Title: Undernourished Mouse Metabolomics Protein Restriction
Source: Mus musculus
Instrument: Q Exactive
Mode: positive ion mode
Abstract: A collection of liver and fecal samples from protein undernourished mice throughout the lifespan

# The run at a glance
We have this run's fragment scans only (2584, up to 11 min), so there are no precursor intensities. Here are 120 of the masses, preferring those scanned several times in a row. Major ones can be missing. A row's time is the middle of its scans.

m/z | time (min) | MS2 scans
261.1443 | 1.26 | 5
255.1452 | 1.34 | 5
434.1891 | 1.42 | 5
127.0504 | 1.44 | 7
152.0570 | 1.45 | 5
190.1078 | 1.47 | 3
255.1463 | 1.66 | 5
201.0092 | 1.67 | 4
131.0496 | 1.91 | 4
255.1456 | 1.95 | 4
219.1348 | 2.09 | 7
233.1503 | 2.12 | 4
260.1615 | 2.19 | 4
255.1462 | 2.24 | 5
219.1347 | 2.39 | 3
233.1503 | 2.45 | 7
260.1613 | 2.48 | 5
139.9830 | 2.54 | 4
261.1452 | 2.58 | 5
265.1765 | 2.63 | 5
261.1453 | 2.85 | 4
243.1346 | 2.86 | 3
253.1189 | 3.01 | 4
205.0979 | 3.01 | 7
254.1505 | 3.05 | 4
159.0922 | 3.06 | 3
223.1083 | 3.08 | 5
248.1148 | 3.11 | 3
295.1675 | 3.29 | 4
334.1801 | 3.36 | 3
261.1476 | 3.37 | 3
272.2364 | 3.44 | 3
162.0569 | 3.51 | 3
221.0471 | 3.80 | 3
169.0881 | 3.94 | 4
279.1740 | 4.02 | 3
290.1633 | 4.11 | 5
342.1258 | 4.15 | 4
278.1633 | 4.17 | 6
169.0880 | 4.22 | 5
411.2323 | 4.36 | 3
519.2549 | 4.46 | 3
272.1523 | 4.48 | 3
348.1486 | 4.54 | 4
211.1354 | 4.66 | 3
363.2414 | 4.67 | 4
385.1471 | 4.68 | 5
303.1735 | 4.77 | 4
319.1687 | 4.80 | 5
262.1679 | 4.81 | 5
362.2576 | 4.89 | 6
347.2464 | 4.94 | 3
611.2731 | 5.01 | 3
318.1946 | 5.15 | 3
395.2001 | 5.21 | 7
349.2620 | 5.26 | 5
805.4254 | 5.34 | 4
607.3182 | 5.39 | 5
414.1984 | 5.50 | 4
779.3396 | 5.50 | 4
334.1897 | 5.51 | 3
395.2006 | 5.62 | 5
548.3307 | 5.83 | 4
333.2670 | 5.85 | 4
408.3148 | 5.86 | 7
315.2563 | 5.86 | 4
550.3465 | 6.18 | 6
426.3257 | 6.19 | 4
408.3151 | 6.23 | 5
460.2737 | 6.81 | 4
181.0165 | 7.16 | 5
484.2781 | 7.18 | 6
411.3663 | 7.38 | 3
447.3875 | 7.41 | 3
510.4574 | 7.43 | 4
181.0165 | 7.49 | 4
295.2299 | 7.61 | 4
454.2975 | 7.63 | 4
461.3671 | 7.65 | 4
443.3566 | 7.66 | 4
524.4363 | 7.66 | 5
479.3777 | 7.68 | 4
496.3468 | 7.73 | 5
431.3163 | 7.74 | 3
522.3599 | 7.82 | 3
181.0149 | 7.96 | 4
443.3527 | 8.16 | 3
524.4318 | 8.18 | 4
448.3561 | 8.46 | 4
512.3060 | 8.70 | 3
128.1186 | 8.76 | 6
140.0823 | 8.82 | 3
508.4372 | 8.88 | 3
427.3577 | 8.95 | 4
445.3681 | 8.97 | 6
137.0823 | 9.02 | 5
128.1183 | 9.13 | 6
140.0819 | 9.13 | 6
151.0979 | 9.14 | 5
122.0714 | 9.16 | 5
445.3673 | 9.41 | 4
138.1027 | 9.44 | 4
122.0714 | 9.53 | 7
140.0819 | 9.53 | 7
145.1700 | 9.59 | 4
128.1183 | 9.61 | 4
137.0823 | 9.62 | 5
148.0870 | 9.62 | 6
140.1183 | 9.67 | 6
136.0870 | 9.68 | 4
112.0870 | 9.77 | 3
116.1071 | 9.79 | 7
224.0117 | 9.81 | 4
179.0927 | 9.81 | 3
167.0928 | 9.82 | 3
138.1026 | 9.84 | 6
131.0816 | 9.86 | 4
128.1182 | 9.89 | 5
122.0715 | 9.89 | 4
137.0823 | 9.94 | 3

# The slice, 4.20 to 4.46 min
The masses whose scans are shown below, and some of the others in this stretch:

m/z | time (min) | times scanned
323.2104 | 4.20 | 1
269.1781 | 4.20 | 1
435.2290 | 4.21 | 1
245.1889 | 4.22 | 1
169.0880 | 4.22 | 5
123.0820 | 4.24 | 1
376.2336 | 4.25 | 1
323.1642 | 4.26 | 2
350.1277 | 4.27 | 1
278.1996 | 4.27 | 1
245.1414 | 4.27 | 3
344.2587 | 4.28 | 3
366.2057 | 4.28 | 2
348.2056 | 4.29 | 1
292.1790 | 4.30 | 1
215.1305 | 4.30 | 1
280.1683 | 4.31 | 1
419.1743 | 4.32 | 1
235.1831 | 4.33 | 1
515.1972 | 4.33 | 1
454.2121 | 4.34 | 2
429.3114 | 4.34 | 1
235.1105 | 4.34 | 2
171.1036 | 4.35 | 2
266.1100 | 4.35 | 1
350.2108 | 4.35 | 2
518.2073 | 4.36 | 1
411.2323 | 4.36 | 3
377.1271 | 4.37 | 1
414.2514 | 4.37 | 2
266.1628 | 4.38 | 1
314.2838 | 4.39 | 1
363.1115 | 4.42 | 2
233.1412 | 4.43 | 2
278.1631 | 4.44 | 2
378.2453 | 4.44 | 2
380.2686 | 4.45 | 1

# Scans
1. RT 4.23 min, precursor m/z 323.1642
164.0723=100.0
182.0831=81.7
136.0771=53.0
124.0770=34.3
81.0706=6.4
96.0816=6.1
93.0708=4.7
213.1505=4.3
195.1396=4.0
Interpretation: Tentative composition C16H23N2O5+. A better scan would help confirm this. Confidence 0.83.
Peak formulas, by exact mass: 81.0706 C6H9+; 93.0708 C7H9+; 96.0816 C6H10N+; 124.0770 C7H10NO+; 136.0771 C8H10NO+; 164.0723 C9H10NO2+; 182.0831 C9H12NO3+; 195.1396 C12H19O2+; 213.1505 C12H21O3+

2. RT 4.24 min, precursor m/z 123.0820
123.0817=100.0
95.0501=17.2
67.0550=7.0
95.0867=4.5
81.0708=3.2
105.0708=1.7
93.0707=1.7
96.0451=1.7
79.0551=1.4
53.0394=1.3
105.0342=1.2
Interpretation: Ion C8H11O+, likely [M+H]+ of C8H10O; structure open. Confidence 0.84.
Ranked candidates for C8H10O [M+H]+: 0.06 4-Ethylphenol, CCc1ccc(O)cc1; 0.03 2-Phenylethanol, OCCc1ccccc1; 0.03 2-Ethylphenol, CCc1ccccc1O; 0.88 not listed
Peak formulas, by exact mass: 53.0394 C4H5+ (C4H6O lost); 67.0550 C5H7+ (C3H4O lost); 79.0551 C6H7+ (C2H4O lost); 81.0708 C6H9+ (C2H2O lost); 93.0707 C7H9+ (CH2O lost); 95.0501 C6H7O+ (C2H4 lost); 95.0867 C7H11+ (CO lost); 105.0708 C8H9+ (H2O lost); 123.0817 C8H11O+ precursor

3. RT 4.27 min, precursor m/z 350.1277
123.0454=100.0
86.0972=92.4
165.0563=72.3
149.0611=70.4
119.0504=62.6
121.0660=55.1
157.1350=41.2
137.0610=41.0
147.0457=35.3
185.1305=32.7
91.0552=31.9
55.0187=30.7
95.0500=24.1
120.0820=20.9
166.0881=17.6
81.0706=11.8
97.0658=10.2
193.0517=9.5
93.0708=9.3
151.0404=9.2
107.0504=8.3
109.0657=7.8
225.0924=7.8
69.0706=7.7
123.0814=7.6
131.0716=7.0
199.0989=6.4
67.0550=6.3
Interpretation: Tentative composition C17H20NO7+. A better scan would help confirm this. Confidence 0.80.
Peak formulas, by exact mass: 55.0187 C3H3O+; 67.0550 C5H7+; 69.0706 C5H9+; 81.0706 C6H9+; 91.0552 C7H7+; 93.0708 C7H9+; 95.0500 C6H7O+; 97.0658 C6H9O+; 107.0504 C7H7O+; 109.0657 C7H9O+; 119.0504 C8H7O+; 121.0660 C8H9O+; 123.0454 C7H7O2+; 123.0814 C8H11O+; 131.0716 C6H11O3+; 137.0610 C8H9O2+; 147.0457 C9H7O2+; 149.0611 C9H9O2+; 151.0404 C8H7O3+; 165.0563 C9H9O3+; 166.0881 C9H12NO2+; 193.0517 C10H9O4+; 225.0924 C15H13O2+

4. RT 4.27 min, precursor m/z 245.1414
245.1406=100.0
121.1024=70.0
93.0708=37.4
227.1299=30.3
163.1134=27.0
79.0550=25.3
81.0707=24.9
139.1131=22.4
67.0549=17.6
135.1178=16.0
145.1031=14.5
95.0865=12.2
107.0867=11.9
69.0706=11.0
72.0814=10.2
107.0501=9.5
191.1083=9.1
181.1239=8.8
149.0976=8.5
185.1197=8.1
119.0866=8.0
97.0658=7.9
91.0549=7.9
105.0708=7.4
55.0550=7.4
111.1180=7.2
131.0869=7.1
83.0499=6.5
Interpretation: The ion is C12H21O5+. Another ion of the same compound would help confirm this. Confidence 0.94.
Peak formulas, by exact mass: 55.0550 C4H7+; 67.0549 C5H7+; 69.0706 C5H9+; 79.0550 C6H7+; 81.0707 C6H9+; 83.0499 C5H7O+; 91.0549 C7H7+; 93.0708 C7H9+; 95.0865 C7H11+; 97.0658 C6H9O+; 105.0708 C8H9+; 107.0501 C7H7O+; 107.0867 C8H11+; 111.1180 C8H15+; 119.0866 C9H11+; 121.1024 C9H13+; 131.0869 C10H11+; 135.1178 C10H15+; 139.1131 C9H15O+; 145.1031 C11H13+; 149.0976 C10H13O+; 163.1134 C11H15O+; 181.1239 C11H17O2+ (CH2O2 + H2O lost); 191.1083 C12H15O2+ (3 H2O lost); 227.1299 C12H19O4+ (H2O lost); 245.1406 C12H21O5+ precursor

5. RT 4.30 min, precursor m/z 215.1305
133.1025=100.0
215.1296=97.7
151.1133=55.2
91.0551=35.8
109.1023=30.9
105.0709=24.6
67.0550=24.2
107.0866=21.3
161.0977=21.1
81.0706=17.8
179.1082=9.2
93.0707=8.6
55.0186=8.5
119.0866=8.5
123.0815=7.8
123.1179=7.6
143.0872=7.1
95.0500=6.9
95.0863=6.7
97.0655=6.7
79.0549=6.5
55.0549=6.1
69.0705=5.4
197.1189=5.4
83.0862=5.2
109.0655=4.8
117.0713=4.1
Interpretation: Tentatively the lipid FA 11:2;O2 (C11H18O4, [M+H]+). Confidence 0.60.
Peak formulas, by exact mass: 55.0186 C3H3O+; 55.0549 C4H7+; 67.0550 C5H7+; 69.0705 C5H9+; 79.0549 C6H7+; 81.0706 C6H9+; 83.0862 C6H11+; 91.0551 C7H7+; 93.0707 C7H9+; 95.0500 C6H7O+; 95.0863 C7H11+; 97.0655 C6H9O+; 105.0709 C8H9+; 107.0866 C8H11+; 109.0655 C7H9O+; 109.1023 C8H13+; 117.0713 C9H9+; 119.0866 C9H11+; 123.0815 C8H11O+ (C3H8O3 lost); 123.1179 C9H15+ (C2H4O4 lost); 133.1025 C10H13+; 143.0872 C11H11+; 151.1133 C10H15O+ (CH2O2 + H2O lost); 161.0977 C11H13O+ (3 H2O lost); 179.1082 C11H15O2+ (2 H2O lost); 197.1189 C11H17O3+ (H2O lost); 215.1296 C11H19O4+ precursor

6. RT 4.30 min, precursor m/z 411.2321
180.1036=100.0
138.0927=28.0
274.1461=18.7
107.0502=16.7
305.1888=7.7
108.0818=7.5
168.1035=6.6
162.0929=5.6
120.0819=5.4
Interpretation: Ion C24H31N2O4+, likely [M+H]+ of C24H30N2O4; structure open. A better scan would help confirm this. Confidence 0.80.
Peak formulas, by exact mass: 107.0502 C7H7O+; 108.0818 C7H10N+; 120.0819 C8H10N+; 138.0927 C8H12NO+; 162.0929 C10H12NO+; 168.1035 C9H14NO2+; 180.1036 C10H14NO2+; 274.1461 C16H20NO3+

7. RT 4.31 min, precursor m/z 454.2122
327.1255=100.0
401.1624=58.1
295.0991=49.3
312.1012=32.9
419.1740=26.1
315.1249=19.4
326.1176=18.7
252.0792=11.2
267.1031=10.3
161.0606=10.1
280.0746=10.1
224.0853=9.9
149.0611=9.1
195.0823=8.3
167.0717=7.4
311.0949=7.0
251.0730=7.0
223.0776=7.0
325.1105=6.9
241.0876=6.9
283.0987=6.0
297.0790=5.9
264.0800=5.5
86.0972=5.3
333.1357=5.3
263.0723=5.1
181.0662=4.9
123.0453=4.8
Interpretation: Ion C22H32NO9+, likely [M+NH4]+ of C22H28O9; structure open. A better scan would help confirm this. Confidence 0.89.
Peak formulas, by exact mass: 123.0453 C7H7O2+; 149.0611 C9H9O2+; 161.0606 C10H9O2+; 167.0717 C9H11O3+; 181.0662 C13H9O+; 195.0823 C14H11O+; 223.0776 C15H11O2+; 241.0876 C15H13O3+; 325.1105 C19H17O5+; 327.1255 C19H19O5+; 333.1357 C18H21O6+; 401.1624 C22H25O7+ (2 H2O + NH3 lost); 419.1740 C22H27O8+ (H2O + NH3 lost)

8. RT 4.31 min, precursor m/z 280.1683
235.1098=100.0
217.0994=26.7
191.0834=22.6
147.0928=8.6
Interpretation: Tentative composition C14H22N3O3+. A better scan would help confirm this. Confidence 0.79.
Peak formulas, by exact mass: 147.0928 C9H11N2+; 191.0834 C10H11N2O2+ (C4H11NO lost); 217.0994 C12H13N2O2+; 235.1098 C12H15N2O3+ (C2H7N lost)

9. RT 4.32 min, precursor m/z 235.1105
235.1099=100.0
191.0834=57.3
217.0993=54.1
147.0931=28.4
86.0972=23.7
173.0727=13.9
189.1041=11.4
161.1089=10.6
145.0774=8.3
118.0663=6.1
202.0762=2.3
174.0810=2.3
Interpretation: Tentatively 4-(2-hydroxyethyl)-6,7-dimethyl-1H-quinoxaline-2,3-dione, Cc1cc2[nH]c(=O)c(=O)n(CCO)c2cc1C (C12H14N2O3, [M+H]+). A better scan would help confirm this. Confidence 0.52.
Ranked candidates for C12H14N2O3 [M+H]+: 0.52 4-(2-hydroxyethyl)-6,7-dimethyl-1H-quinoxaline-2,3-dione, Cc1cc2[nH]c(=O)c(=O)n(CCO)c2cc1C; 0.48 not listed
Peak formulas, by exact mass: 118.0663 C8H8N+; 145.0774 C9H9N2+ (C3H6O3 lost); 147.0931 C9H11N2+ (C3H4O3 lost); 161.1089 C10H13N2+ (C2H2O3 lost); 173.0727 C10H9N2O+ (C2H6O2 lost); 189.1041 C11H13N2O+ (CH2O2 lost); 191.0834 C10H11N2O2+ (C2H4O lost); 217.0993 C12H13N2O2+ (H2O lost); 235.1099 C12H15N2O3+ precursor

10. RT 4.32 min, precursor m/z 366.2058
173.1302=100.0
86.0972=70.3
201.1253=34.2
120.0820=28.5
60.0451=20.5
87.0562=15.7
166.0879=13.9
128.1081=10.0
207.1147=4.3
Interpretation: Ion C18H28N3O5+, likely [M+H]+ of C18H27N3O5; structure open. A better scan would help confirm this. Confidence 0.79.
Ranked candidates for C18H27N3O5 [M+H]+: 0.05 Ser-Ile-Phe, CCC(C)C(NC(=O)C(N)CO)C(=O)NC(Cc1ccccc1)C(=O)O; 0.05 Ser-Leu-Phe, CC(C)CC(NC(=O)C(N)CO)C(=O)NC(Cc1ccccc1)C(=O)O; 0.03 Leu-Ser-Phe, CC(C)CC(N)C(=O)NC(CO)C(=O)NC(Cc1ccccc1)C(=O)O; 0.03 Ser-Phe-Ile, CCC(C)C(NC(=O)C(Cc1ccccc1)NC(=O)C(N)CO)C(=O)O; 0.03 Ser-Phe-Leu, CC(C)CC(NC(=O)C(Cc1ccccc1)NC(=O)C(N)CO)C(=O)O; 0.81 not listed
Peak formulas, by exact mass: 60.0451 C2H6NO+; 86.0972 C5H12N+; 87.0562 C3H7N2O+; 120.0820 C8H10N+; 128.1081 C7H14NO+; 166.0879 C9H12NO2+; 173.1302 C8H17N2O2+; 201.1253 C9H17N2O3+

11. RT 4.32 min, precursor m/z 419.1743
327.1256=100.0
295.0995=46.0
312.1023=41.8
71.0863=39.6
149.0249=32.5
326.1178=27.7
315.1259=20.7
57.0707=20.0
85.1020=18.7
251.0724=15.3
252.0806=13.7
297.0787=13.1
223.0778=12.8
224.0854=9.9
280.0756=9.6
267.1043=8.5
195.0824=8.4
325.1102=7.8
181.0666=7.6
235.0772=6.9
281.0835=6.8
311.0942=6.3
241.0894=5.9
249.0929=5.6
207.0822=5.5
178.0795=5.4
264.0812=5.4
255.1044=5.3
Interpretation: Appears at about the same time as scan 7, and the two masses fit one molecule, C22H28O9, as [M+NH4]+ there and [M+H-H2O]+ here. Without that clue: Fragments with one fitting formula: 85.1020 C6H13+, 71.0863 C5H11+, 57.0707 C4H9+.

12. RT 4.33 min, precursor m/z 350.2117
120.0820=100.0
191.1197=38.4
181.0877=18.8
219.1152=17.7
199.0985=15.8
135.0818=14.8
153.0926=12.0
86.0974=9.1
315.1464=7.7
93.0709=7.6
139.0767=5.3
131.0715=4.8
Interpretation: Ion C18H28N3O4+, likely [M+H]+ of C18H27N3O4; structure open. Confidence 0.95.
Ranked candidates for C18H27N3O4 [M+H]+: 0.08 Ala-Phe-Leu, CC(C)CC(NC(=O)C(Cc1ccccc1)NC(=O)C(C)N)C(=O)O; 0.04 Ala-Phe-Ile, CCC(C)C(NC(=O)C(Cc1ccccc1)NC(=O)C(C)N)C(=O)O; 0.88 not listed
Peak formulas, by exact mass: 86.0974 C5H12N+; 93.0709 C7H9+; 120.0820 C8H10N+; 131.0715 C6H11O3+; 135.0818 C9H11O+; 139.0767 C8H11O2+; 153.0926 C9H13O2+; 181.0877 C10H13O3+; 191.1197 C11H15N2O+; 199.0985 C10H15O4+

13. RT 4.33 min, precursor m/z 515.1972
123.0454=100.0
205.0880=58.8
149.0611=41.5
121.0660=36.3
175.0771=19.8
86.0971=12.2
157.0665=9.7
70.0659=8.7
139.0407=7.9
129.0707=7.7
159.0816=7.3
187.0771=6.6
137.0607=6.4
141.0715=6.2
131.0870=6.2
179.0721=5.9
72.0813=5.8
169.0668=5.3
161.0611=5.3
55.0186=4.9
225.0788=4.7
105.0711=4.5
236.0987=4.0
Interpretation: Fragments with one fitting formula: 86.0971 C5H12N+, 72.0813 C4H10N+, 70.0659 C4H8N+.

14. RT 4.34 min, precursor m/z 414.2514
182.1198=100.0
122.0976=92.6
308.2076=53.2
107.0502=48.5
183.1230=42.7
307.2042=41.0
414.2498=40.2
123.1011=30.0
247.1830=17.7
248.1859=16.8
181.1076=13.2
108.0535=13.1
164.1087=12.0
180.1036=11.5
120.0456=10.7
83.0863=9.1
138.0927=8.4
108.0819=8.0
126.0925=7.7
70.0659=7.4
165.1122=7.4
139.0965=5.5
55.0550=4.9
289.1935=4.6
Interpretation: Fragments with one fitting formula: 122.0976 C8H12N+, 108.0819 C7H10N+, 83.0863 C6H11+, 70.0659 C4H8N+.

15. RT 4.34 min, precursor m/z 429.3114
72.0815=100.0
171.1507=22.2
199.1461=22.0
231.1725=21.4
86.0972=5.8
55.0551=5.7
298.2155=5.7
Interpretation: Ion C21H41N4O5+, likely [M+H]+ of C21H40N4O5; structure open. A better scan would help confirm this. Confidence 0.78.
Peak formulas, by exact mass: 55.0551 C4H7+; 72.0815 C4H10N+; 86.0972 C5H12N+; 171.1507 C9H19N2O+

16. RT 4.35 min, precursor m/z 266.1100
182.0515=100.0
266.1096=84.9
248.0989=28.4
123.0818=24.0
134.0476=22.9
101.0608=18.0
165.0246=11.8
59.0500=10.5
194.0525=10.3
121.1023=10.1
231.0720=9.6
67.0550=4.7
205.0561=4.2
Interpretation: Likely CSc1nc(NCC=C(C)CO)c2[nH]cnc2n1 (C11H15N5OS, [M+H]+). Confidence 0.73. Likely class: Imidazopyrimidines.
Ranked candidates for C11H15N5OS [M+H]+: 0.73 CSc1nc(NCC=C(C)CO)c2[nH]cnc2n1; 0.03 CSc1nc(NC(O)C=C(C)C)c2[nH]cnc2n1; 0.24 not listed
Peak formulas, by exact mass: 59.0500 C3H7O+; 67.0550 C5H7+; 123.0818 C8H11O+; 231.0720 C11H11N4S+ (H2O + NH3 lost); 248.0989 C11H14N5S+ (H2O lost); 266.1096 C11H16N5OS+ precursor

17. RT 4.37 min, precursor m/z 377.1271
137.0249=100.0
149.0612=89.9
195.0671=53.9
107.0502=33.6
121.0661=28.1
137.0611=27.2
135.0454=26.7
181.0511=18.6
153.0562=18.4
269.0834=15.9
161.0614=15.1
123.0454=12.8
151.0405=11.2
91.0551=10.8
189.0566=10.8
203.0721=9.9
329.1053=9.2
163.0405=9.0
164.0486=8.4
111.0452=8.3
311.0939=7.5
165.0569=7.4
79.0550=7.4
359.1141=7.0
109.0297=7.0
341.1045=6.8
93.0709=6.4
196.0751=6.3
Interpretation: Ion C19H21O8+, likely [M+H]+ of C19H20O8; structure open. A better scan would help confirm this. Confidence 0.77.
Peak formulas, by exact mass: 79.0550 C6H7+; 91.0551 C7H7+; 93.0709 C7H9+; 107.0502 C7H7O+; 109.0297 C6H5O2+; 111.0452 C6H7O2+; 121.0661 C8H9O+; 123.0454 C7H7O2+; 135.0454 C8H7O2+; 137.0249 C7H5O3+; 137.0611 C8H9O2+; 149.0612 C9H9O2+; 151.0405 C8H7O3+; 153.0562 C8H9O3+; 161.0614 C10H9O2+; 163.0405 C9H7O3+; 181.0511 C9H9O4+; 189.0566 C11H9O3+; 195.0671 C10H11O4+; 203.0721 C12H11O3+; 269.0834 C16H13O4+; 311.0939 C18H15O5+; 329.1053 C18H17O6+ (CH4O2 lost); 341.1045 C19H17O6+ (2 H2O lost); 359.1141 C19H19O7+ (H2O lost)

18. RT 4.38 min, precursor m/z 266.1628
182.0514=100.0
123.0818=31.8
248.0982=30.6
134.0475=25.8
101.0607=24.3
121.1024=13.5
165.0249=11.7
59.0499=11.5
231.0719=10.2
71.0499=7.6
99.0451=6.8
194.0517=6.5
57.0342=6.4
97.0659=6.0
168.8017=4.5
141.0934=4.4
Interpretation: Fragments with one fitting formula: 121.1024 C9H13+, 59.0499 C3H7O+, 57.0342 C3H5O+.

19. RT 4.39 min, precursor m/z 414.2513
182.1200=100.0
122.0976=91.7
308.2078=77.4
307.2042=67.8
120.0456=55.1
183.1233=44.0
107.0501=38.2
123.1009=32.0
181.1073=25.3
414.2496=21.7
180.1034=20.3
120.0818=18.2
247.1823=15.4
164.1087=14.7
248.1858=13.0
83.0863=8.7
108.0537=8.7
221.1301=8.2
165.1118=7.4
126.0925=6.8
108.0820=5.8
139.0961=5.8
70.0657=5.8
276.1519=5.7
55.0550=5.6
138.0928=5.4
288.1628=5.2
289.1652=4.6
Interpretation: Fragments with one fitting formula: 122.0976 C8H12N+, 108.0820 C7H10N+, 83.0863 C6H11+, 70.0657 C4H8N+, 55.0550 C4H7+.

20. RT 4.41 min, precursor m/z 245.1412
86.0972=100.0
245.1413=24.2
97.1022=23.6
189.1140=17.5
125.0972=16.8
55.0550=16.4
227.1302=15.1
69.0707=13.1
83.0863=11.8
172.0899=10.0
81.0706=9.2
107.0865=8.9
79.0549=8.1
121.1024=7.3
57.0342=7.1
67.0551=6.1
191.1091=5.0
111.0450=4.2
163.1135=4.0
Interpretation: Formula candidates: C13H17N4O+ 0.61. Top candidate: [M+H]+ of C13H16N4O. If C13H17N4O+: peaks explained: 227.1302 C13H15N4+, 189.1140 C10H13N4+, 163.1135 C11H15O+, 125.0972 C8H13O+, 121.1024 C9H13+, 107.0865 C8H11+, 97.1022 C7H13+, 86.0972 C5H12N+, 83.0863 C6H11+, 81.0706 C6H9+, 79.0549 C6H7+, 69.0707 C5H9+, 67.0551 C5H7+, 57.0342 C3H5O+, 55.0550 C4H7+. Mass differences fit H2O to 227.1302.

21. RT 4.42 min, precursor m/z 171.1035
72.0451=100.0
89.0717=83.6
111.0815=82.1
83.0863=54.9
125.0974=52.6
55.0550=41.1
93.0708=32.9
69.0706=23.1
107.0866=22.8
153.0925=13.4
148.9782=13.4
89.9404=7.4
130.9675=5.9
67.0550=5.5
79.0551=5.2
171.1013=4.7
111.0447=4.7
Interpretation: Ion C9H15O3+, likely [M+H]+ of C9H14O3; structure open. A better scan would help confirm this. Confidence 0.74.
Peak formulas, by exact mass: 55.0550 C4H7+; 67.0550 C5H7+; 69.0706 C5H9+; 79.0551 C6H7+ (C3H8O3 lost); 83.0863 C6H11+ (C3H4O3 lost); 93.0708 C7H9+ (C2H6O3 lost); 107.0866 C8H11+ (CH2O2 + H2O lost); 111.0447 C6H7O2+ (C3H8O lost); 111.0815 C7H11O+ (C2H4O2 lost); 125.0974 C8H13O+ (CH2O2 lost); 153.0925 C9H13O2+ (H2O lost); 171.1013 C9H15O3+ precursor

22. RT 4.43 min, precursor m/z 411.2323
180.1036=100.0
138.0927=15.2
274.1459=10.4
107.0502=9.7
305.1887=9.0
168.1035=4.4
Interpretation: Ion C24H31N2O4+, likely [M+H]+ of C24H30N2O4; structure open. A better scan would help confirm this. Confidence 0.81.
Peak formulas, by exact mass: 107.0502 C7H7O+; 138.0927 C8H12NO+; 168.1035 C9H14NO2+; 180.1036 C10H14NO2+; 274.1459 C16H20NO3+

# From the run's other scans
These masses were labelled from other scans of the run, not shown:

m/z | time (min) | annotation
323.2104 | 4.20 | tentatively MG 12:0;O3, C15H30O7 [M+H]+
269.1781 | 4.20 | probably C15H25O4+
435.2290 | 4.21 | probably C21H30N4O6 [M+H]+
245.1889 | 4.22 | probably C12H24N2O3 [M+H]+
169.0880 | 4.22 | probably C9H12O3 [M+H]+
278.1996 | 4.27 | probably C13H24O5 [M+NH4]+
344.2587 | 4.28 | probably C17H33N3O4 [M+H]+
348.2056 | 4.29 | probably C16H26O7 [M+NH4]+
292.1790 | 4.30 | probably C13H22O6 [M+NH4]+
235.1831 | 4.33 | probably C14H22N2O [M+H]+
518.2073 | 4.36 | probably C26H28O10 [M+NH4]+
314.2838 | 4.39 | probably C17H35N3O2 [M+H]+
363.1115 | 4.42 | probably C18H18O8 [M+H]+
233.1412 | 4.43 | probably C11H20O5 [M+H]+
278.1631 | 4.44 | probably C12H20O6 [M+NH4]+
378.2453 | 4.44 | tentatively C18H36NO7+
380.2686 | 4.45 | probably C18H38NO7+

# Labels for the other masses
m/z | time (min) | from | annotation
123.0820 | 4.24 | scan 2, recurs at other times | probably C8H10O [M+H]+ (perhaps background, or a peak's tail)
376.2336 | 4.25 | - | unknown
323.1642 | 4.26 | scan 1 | tentatively C16H23N2O5+
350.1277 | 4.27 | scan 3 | tentatively C17H20NO7+
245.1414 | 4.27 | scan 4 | probably C12H21O5+
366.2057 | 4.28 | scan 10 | probably C18H27N3O5 [M+H]+
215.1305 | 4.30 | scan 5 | tentatively FA 11:2;O2, C11H18O4 [M+H]+
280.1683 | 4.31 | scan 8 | tentatively C14H22N3O3+
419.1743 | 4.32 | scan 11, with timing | probably [M+H-H2O]+ of the molecule that gives 454.2121 (C22H28O9)
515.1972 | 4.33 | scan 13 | unknown
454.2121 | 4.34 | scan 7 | probably C22H28O9 [M+NH4]+
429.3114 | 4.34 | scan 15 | probably C21H40N4O5 [M+H]+
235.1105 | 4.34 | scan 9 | tentatively 4-(2-hydroxyethyl)-6,7-dimethyl-1H-quinoxaline-2,3-dione, C12H14N2O3 [M+H]+
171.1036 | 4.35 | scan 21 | probably C9H14O3 [M+H]+
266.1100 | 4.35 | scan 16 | likely CSc1nc(NCC=C(C)CO)c2[nH]cnc2n1, C11H15N5OS [M+H]+
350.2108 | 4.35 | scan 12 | probably C18H27N3O4 [M+H]+
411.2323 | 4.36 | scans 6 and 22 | probably C24H30N2O4 [M+H]+
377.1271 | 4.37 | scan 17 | probably C19H20O8 [M+H]+
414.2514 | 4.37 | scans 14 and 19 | unknown
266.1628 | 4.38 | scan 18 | unknown

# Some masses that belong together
- At 4.34 min, 2 masses probably come from one molecule, C22H28O9: 454.2121 [M+NH4]+ and 419.1743 [M+H-H2O]+.